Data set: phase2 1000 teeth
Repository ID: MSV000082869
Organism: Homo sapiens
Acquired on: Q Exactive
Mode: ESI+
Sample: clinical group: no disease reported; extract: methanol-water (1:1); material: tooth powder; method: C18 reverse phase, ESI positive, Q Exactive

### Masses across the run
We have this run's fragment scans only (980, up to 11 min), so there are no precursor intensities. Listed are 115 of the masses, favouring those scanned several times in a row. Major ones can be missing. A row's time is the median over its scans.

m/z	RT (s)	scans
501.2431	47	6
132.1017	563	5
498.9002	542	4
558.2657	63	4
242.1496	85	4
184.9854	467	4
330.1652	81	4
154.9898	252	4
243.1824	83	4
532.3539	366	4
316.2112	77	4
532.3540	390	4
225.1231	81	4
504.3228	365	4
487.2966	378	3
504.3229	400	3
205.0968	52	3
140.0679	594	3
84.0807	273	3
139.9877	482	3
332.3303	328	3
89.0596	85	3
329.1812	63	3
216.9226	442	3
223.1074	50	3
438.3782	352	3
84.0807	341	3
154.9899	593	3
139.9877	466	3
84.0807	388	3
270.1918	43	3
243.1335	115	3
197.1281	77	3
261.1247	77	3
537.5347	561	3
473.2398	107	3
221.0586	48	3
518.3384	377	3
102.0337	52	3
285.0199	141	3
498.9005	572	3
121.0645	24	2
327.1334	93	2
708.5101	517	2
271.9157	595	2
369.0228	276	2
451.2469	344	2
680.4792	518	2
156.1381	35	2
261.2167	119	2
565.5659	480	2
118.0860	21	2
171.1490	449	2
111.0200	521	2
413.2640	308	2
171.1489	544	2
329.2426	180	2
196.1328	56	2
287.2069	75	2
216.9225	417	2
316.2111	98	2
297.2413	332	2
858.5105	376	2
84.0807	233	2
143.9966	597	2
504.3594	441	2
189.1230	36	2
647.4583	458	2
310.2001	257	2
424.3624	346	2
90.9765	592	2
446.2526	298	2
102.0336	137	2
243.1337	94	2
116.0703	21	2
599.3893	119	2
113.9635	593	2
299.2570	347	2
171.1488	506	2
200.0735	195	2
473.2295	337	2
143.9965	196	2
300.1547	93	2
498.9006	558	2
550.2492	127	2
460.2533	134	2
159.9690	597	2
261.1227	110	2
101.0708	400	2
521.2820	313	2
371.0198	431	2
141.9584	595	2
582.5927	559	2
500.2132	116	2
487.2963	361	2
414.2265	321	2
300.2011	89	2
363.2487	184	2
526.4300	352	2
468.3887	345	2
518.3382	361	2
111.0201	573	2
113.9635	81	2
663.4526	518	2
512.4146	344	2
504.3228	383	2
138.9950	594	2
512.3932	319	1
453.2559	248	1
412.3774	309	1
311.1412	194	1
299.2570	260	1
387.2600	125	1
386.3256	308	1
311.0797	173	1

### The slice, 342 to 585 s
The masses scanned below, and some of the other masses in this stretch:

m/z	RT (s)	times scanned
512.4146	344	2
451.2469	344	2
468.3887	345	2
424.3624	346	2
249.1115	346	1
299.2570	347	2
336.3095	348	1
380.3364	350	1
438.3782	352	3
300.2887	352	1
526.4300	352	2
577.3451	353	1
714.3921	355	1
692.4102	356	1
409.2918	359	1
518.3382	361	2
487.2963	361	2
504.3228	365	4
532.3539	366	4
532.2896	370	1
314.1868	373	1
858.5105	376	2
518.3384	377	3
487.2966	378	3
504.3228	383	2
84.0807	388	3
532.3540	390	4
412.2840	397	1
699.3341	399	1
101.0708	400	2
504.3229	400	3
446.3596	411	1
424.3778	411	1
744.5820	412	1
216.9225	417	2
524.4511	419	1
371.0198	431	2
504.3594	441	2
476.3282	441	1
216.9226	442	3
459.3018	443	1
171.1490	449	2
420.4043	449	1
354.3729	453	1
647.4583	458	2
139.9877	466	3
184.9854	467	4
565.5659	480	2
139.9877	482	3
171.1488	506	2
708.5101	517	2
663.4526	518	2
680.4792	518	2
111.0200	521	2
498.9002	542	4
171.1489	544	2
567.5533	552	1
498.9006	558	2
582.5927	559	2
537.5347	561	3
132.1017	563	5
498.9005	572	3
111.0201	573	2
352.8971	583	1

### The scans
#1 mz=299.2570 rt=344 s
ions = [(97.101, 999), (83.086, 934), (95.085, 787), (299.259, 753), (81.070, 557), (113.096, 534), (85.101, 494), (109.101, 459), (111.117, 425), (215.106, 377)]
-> The ion is C18H35O3+. (p = 1.00).
Peak formulas, by exact mass:
- 299.259 = precursor
- 113.096 = C7H13O+
- 111.117 = C8H15+
- 109.101 = C8H13+
- 97.101 = C7H13+
- 95.085 = C7H11+
- 85.101 = C6H13+
- 83.086 = C6H11+
- 81.070 = C6H9+

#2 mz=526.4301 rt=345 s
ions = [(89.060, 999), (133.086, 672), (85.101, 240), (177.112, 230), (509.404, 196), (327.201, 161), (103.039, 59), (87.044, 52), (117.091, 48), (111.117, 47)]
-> Likely formula C27H56O8 ([M+NH4]+, ion C27H60NO8+). (p = 0.96).
Peak formulas, by exact mass:
- 509.404 = C27H57O8+ (NH3 lost)
- 327.201 = C14H31O8+
- 117.091 = C6H13O2+
- 111.117 = C8H15+
- 103.039 = C4H7O3+
- 87.044 = C4H7O2+
- 85.101 = C6H13+
Possible structures for C27H56O8 [M+NH4]+ (probability):
- CCCCCCCCCCCCCOCCOCCOCCOCCOCCOCCOCCO: 19%
- CCCCCCCCCCCC(C)OCCOCCOCCOCCOCCOCCOCCO (in silico): 10%
- none of these: 71%

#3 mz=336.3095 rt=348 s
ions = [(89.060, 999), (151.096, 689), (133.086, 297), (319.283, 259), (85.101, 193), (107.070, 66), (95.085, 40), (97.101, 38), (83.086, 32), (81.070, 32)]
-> [M+NH4]+ of C18H38O4; probably Triethylene Glycol Monododecyl Ether, CCCCCCCCCCCCOCCOCCOCCO or a near isomer. (p = 0.72). Likely class: Organooxygen compounds.
Peak formulas, by exact mass:
- 319.283 = C18H39O4+ (NH3 lost)
- 151.096 = C6H15O4+
- 107.070 = C4H11O3+
- 95.085 = C7H11+
- 85.101 = C6H13+

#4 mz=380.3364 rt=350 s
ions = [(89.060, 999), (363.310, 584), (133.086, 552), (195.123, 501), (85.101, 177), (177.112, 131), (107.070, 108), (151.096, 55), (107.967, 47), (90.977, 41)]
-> [M+NH4]+ of C20H42O5; probably 3,6,9,12-Tetraoxatetracosan-1-ol, CCCCCCCCCCCCOCCOCCOCCOCCO or a near isomer. (p = 0.83). Likely class: Organooxygen compounds.
Peak formulas, by exact mass:
- 363.310 = C20H43O5+ (NH3 lost)
- 195.123 = C8H19O5+
- 151.096 = C6H15O4+
- 107.070 = C4H11O3+
- 85.101 = C6H13+

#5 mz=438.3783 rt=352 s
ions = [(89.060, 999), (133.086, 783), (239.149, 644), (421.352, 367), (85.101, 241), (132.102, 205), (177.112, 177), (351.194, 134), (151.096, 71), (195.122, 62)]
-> The ion is C23H52NO6+. (p = 1.00). Likely class: Organooxygen compounds.
Peak formulas, by exact mass:
- 421.352 = C23H49O6+ (NH3 lost)
- 239.149 = C10H23O6+
- 195.122 = C8H19O5+
- 151.096 = C6H15O4+
- 85.101 = C6H13+

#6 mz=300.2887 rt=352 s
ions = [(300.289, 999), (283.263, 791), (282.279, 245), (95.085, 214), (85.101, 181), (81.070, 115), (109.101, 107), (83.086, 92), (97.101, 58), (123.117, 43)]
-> [M+H]+ of C18H37NO2; probably Palmitoylethanolamide, CCCCCCCCCCCCCCCC(=O)NCCO or a near isomer. (p = 0.76).
Peak formulas, by exact mass:
- 300.289 = precursor
- 283.263 = C18H35O2+ (NH3 lost)
- 282.279 = C18H36NO+ (H2O lost)
- 123.117 = C9H15+
- 109.101 = C8H13+
- 97.101 = C7H13+
- 95.085 = C7H11+
- 85.101 = C6H13+
- 83.086 = C6H11+
- 81.070 = C6H9+

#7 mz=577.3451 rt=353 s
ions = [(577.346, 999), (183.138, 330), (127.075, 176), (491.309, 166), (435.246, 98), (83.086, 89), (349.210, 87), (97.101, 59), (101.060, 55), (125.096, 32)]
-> By mass alone: 127.075 C7H11O2+, 125.096 C8H13O+, 101.060 C5H9O2+, 97.101 C7H13+, 83.086 C6H11+.

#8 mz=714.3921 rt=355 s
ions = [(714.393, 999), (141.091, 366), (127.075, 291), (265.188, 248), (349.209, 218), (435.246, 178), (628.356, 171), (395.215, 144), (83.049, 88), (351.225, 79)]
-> By mass alone: 141.091 C8H13O2+, 127.075 C7H11O2+, 83.049 C5H7O+.

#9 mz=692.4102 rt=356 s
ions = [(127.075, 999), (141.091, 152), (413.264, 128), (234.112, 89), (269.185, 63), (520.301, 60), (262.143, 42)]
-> Candidate ion formulas, none certain: C36H58N3O10+, score 0.24. By mass alone: 141.091 C8H13O2+, 127.075 C7H11O2+.

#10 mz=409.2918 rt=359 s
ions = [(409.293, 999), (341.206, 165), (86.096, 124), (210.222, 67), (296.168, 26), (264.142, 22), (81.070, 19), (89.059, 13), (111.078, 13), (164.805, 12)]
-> By mass alone: 89.059 C4H9O2+, 86.096 C5H12N+, 81.070 C6H9+.

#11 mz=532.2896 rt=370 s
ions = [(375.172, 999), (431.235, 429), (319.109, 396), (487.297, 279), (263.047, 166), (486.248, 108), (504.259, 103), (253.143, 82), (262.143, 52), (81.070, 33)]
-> Losses from the precursor: C2H4 to 504.259, C2H6O to 486.248.

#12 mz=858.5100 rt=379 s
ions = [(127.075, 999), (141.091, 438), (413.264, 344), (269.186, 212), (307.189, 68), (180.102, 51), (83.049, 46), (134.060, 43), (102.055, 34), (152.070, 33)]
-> By mass alone: 141.091 C8H13O2+, 127.075 C7H11O2+.

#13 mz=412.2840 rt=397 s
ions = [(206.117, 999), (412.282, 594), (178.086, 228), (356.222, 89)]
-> Likely formula C26H37NO3 ([M+H]+, ion C26H38NO3+). (p = 0.99).
Peak formulas, by exact mass:
- 412.282 = precursor
- 356.222 = C22H30NO3+ (C4H8 lost)
- 206.117 = C12H16NO2+
- 178.086 = C10H12NO2+

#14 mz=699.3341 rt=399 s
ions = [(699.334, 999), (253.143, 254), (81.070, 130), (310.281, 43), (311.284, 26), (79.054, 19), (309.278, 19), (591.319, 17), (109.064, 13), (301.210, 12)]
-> Tentatively C=C(C)C(=O)OCC(CC)(COC(=O)C(=C)C)COC(=O)C1CCC(C(=O)OCC(CC)(COC(=O)C(=C)C)COC(=O)C(=C)C)CC1 or a related isomer (C36H52O12, [M+Na]+). (p = 0.51).
Peak formulas, by exact mass:
- 699.334 = precursor
- 309.278 = C20H37O2+
- 253.143 = C14H21O4+
- 109.064 = C7H9O+
- 81.070 = C6H9+
- 79.054 = C6H7+
Possible structures for C36H52O12 [M+Na]+ (probability):
- C=C(C)C(=O)OCC(CC)(COC(=O)C(=C)C)COC(=O)C1CCC(C(=O)OCC(CC)(COC(=O)C(=C)C)COC(=O)C(=C)C)CC1: 39%
- C=C(C)C(=O)OCC(CC)(COC(=O)C(=C)C)COC(=O)C1CCCCC1C(=O)OCC(CC)(COC(=O)C(=C)C)COC(=O)C(=C)C (in silico): 5%
- none of these: 56%

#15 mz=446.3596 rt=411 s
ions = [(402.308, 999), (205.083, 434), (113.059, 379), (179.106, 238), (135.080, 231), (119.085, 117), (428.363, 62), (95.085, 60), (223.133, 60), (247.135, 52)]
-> By mass alone: 135.080 C9H11O+, 119.085 C9H11+, 113.059 C6H9O2+, 95.085 C7H11+.

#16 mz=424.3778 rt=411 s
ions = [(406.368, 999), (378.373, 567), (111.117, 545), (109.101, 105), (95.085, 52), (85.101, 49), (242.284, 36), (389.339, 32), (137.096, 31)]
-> Likely formula C26H49NO3 ([M+H]+, ion C26H50NO3+). (p = 0.99).
Peak formulas, by exact mass:
- 406.368 = C26H48NO2+ (H2O lost)
- 378.373 = C25H48NO+ (CH2O2 lost)
- 111.117 = C8H15+
- 109.101 = C8H13+
- 95.085 = C7H11+
- 85.101 = C6H13+
Possible structures for C26H49NO3 [M+H]+ (probability):
- CCCCCCCCCCCCCCCCNC(=O)C1CCC(C)(C(=O)O)C1(C)C (in silico): 14%
- none of these: 86%

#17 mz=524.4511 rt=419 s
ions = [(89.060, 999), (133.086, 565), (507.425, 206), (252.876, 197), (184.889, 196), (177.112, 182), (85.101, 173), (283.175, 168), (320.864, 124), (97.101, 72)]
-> Likely formula C28H58O7 ([M+NH4]+, ion C28H62NO7+). (p = 0.99).
Peak formulas, by exact mass:
- 507.425 = C28H59O7+ (NH3 lost)
- 283.175 = C12H27O7+
- 97.101 = C7H13+
- 85.101 = C6H13+
Possible structures for C28H58O7 [M+NH4]+ (probability):
- CCCCCCCCCCCCCCCCOCCOCCOCCOCCOCCOCCO: 49%
- none of these: 51%

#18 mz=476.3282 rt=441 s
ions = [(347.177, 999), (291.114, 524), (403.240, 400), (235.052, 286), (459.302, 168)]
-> Tentatively bis(2,4-ditert-butylphenyl) hydrogen phosphite, CC(C)(C)c1ccc(OP(O)Oc2ccc(C(C)(C)C)cc2C(C)(C)C)c(C(C)(C)C)c1 (C28H43O3P, [M+NH4]+). (p = 0.57).
Peak formulas, by exact mass:
- 459.302 = C28H44O3P+ (NH3 lost)
- 403.240 = C24H36O3P+ (C4H11N lost)
- 347.177 = C20H28O3P+
- 291.114 = C16H20O3P+
- 235.052 = C12H12O3P+
Possible structures for C28H43O3P [M+NH4]+ (probability):
- bis(2,4-ditert-butylphenyl) hydrogen phosphite, CC(C)(C)c1ccc(OP(O)Oc2ccc(C(C)(C)C)cc2C(C)(C)C)c(C(C)(C)C)c1: 57%
- none of these: 43%

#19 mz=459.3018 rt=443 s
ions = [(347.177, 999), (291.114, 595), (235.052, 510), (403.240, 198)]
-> Elutes with scan 18, and together they fit one molecule, C28H43O3P, as [M+NH4]+ there and [M+H]+ here. The ion is then C28H44O3P+.
Peak formulas, by exact mass:
- 403.240 = C24H36O3P+ (C4H8 lost)
- 347.177 = C20H28O3P+
- 291.114 = C16H20O3P+
- 235.052 = C12H12O3P+
Possible structures for C28H43O3P [M+H]+ (probability):
- bis(2,4-ditert-butylphenyl) hydrogen phosphite, CC(C)(C)c1ccc(OP(O)Oc2ccc(C(C)(C)C)cc2C(C)(C)C)c(C(C)(C)C)c1: 49%
- bis(3,5-ditert-butylphenyl) hydrogen phosphite, CC(C)(C)c1cc(OP(O)Oc2cc(C(C)(C)C)cc(C(C)(C)C)c2)cc(C(C)(C)C)c1: 3%
- bis(3,4-ditert-butylphenyl) hydrogen phosphite, CC(C)(C)c1ccc(OP(O)Oc2ccc(C(C)(C)C)c(C(C)(C)C)c2)cc1C(C)(C)C: 3%
- none of these: 45%

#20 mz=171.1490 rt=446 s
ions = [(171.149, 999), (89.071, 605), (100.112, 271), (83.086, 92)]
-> Likely formula C9H18N2O ([M+H]+, ion C9H19N2O+). (p = 0.98).
Peak formulas, by exact mass:
- 171.149 = precursor
- 100.112 = C6H14N+ (C3H5NO lost)
- 89.071 = C3H9N2O+ (C6H10 lost)
- 83.086 = C6H11+ (C3H8N2O lost)
Possible structures for C9H18N2O [M+H]+ (probability):
- 1-Cyclohexyl-3-ethylurea, CCNC(=O)NC1CCCCC1: 24%
- 2-amino-N-cyclohexylpropanamide, CC(N)C(=O)NC1CCCCC1: 7%
- none of these: 69%

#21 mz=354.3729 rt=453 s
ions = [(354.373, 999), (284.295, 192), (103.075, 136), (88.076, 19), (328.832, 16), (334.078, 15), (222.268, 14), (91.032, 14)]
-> [M+H]+ of C23H47NO; probably amylamine-C18:0, CCCCCCCCCCCCCCCCCC(=O)NCCCCC or a near isomer. (p = 0.84).
Peak formulas, by exact mass:
- 354.373 = precursor
- 284.295 = C18H38NO+ (C5H10 lost)
- 88.076 = C4H10NO+

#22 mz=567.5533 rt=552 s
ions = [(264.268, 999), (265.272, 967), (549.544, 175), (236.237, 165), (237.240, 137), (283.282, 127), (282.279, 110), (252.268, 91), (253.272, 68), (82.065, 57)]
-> Ion formula probably C36H72NO3+. The selected precursor is its M+1 isotope peak.

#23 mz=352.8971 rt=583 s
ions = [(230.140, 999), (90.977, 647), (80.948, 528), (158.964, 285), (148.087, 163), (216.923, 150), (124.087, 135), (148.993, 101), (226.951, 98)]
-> By mass alone: 148.087 C8H10N3+, 124.087 C6H10N3+.

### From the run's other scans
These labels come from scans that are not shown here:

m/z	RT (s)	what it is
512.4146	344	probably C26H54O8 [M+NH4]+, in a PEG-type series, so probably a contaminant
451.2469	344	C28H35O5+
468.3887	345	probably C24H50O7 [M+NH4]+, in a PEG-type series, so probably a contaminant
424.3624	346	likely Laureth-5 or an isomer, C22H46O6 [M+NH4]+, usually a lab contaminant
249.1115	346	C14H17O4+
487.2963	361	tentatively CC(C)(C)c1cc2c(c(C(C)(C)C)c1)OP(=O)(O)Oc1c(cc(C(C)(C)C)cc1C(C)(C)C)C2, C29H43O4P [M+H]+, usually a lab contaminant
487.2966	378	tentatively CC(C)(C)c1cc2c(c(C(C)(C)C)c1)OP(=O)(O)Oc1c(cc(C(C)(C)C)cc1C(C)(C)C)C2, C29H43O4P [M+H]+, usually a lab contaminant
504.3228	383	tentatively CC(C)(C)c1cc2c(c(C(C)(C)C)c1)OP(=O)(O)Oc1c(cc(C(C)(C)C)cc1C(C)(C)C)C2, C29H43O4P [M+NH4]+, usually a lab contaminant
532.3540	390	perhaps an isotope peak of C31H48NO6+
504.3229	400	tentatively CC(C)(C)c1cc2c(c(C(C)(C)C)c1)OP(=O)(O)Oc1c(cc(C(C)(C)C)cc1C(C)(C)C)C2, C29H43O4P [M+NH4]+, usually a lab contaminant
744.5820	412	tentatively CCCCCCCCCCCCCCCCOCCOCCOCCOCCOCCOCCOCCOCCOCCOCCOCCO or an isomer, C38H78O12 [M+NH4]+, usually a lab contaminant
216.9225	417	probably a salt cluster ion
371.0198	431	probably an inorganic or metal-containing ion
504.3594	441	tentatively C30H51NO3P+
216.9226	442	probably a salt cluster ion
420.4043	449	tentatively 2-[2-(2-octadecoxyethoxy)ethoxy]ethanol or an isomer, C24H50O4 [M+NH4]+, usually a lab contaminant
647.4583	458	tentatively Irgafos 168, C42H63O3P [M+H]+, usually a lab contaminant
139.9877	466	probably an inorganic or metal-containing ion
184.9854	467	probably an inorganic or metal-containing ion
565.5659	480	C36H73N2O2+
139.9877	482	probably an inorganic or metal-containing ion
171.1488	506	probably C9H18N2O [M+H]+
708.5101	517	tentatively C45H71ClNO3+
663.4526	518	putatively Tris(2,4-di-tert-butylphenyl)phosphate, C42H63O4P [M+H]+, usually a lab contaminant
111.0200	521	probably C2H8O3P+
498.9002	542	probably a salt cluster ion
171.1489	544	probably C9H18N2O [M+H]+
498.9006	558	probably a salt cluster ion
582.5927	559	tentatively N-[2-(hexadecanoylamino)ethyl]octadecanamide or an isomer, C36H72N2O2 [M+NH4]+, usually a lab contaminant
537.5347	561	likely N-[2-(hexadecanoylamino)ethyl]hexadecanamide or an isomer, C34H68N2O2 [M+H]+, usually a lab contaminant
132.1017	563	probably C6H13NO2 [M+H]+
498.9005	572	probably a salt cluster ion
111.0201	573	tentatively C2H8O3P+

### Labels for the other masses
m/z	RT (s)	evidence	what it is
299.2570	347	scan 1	C18H35O3+
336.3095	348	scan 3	likely Triethylene Glycol Monododecyl Ether or an isomer, C18H38O4 [M+NH4]+, usually a lab contaminant
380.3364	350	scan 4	likely 3,6,9,12-Tetraoxatetracosan-1-ol or an isomer, C20H42O5 [M+NH4]+, usually a lab contaminant
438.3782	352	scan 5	C23H52NO6+
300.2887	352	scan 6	likely Palmitoylethanolamide or an isomer, C18H37NO2 [M+H]+
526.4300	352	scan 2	probably C27H56O8 [M+NH4]+
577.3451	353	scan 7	unlabelled
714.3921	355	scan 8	unlabelled
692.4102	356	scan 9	unlabelled
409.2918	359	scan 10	unlabelled
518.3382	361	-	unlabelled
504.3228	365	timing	probably [M+NH4]+ of the molecule that gives 487.2963 (C29H43O4P), usually a lab contaminant
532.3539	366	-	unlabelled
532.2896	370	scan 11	unlabelled
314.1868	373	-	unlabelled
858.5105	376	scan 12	unlabelled
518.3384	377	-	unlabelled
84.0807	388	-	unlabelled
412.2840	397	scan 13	probably C26H37NO3 [M+H]+
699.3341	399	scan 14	tentatively C=C(C)C(=O)OCC(CC)(COC(=O)C(=C)C)COC(=O)C1CCC(C(=O)OCC(CC)(COC(=O)C(=C)C)COC(=O)C(=C)C)CC1 or an isomer, C36H52O12 [M+Na]+
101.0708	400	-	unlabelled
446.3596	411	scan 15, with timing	probably [M+Na]+ of the molecule that gives 424.3778 (C26H49NO3)
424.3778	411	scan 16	probably C26H49NO3 [M+H]+
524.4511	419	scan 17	probably C28H58O7 [M+NH4]+, in a PEG-type series, so probably a contaminant
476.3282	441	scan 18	tentatively bis(2,4-ditert-butylphenyl) hydrogen phosphite, C28H43O3P [M+NH4]+, usually a lab contaminant
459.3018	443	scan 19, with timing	probably [M+H]+ of the molecule that gives 476.3282 (C28H43O3P), usually a lab contaminant
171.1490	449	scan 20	probably C9H18N2O [M+H]+
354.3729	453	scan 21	likely amylamine-C18:0 or an isomer, C23H47NO [M+H]+
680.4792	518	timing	probably [M+NH4]+ of the molecule that gives 663.4526 (putatively Tris(2,4-di-tert-butylphenyl)phosphate), usually a lab contaminant
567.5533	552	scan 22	perhaps an isotope peak of C36H72NO3+
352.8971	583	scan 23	unlabelled

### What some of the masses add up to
- At 361 s, 2 masses probably come from one molecule, tentatively CC(C)(C)c1cc2c(c(C(C)(C)C)c1)OP(=O)(O)Oc1c(cc(C(C)(C)C)cc1C(C)(C)C)C2 (C29H43O4P), usually a lab contaminant: 487.2963 [M+H]+ and 504.3228 [M+NH4]+.
- At 411 s, 2 masses probably come from one molecule, C26H49NO3: 424.3778 [M+H]+ and 446.3596 [M+Na]+.
- At 441 s, 2 masses probably come from one molecule, tentatively bis(2,4-ditert-butylphenyl) hydrogen phosphite (C28H43O3P), usually a lab contaminant: 476.3282 [M+NH4]+ and 459.3018 [M+H]+.
- At 518 s, 2 masses probably come from one molecule, putatively Tris(2,4-di-tert-butylphenyl)phosphate (C42H63O4P), usually a lab contaminant: 663.4526 [M+H]+ and 680.4792 [M+NH4]+.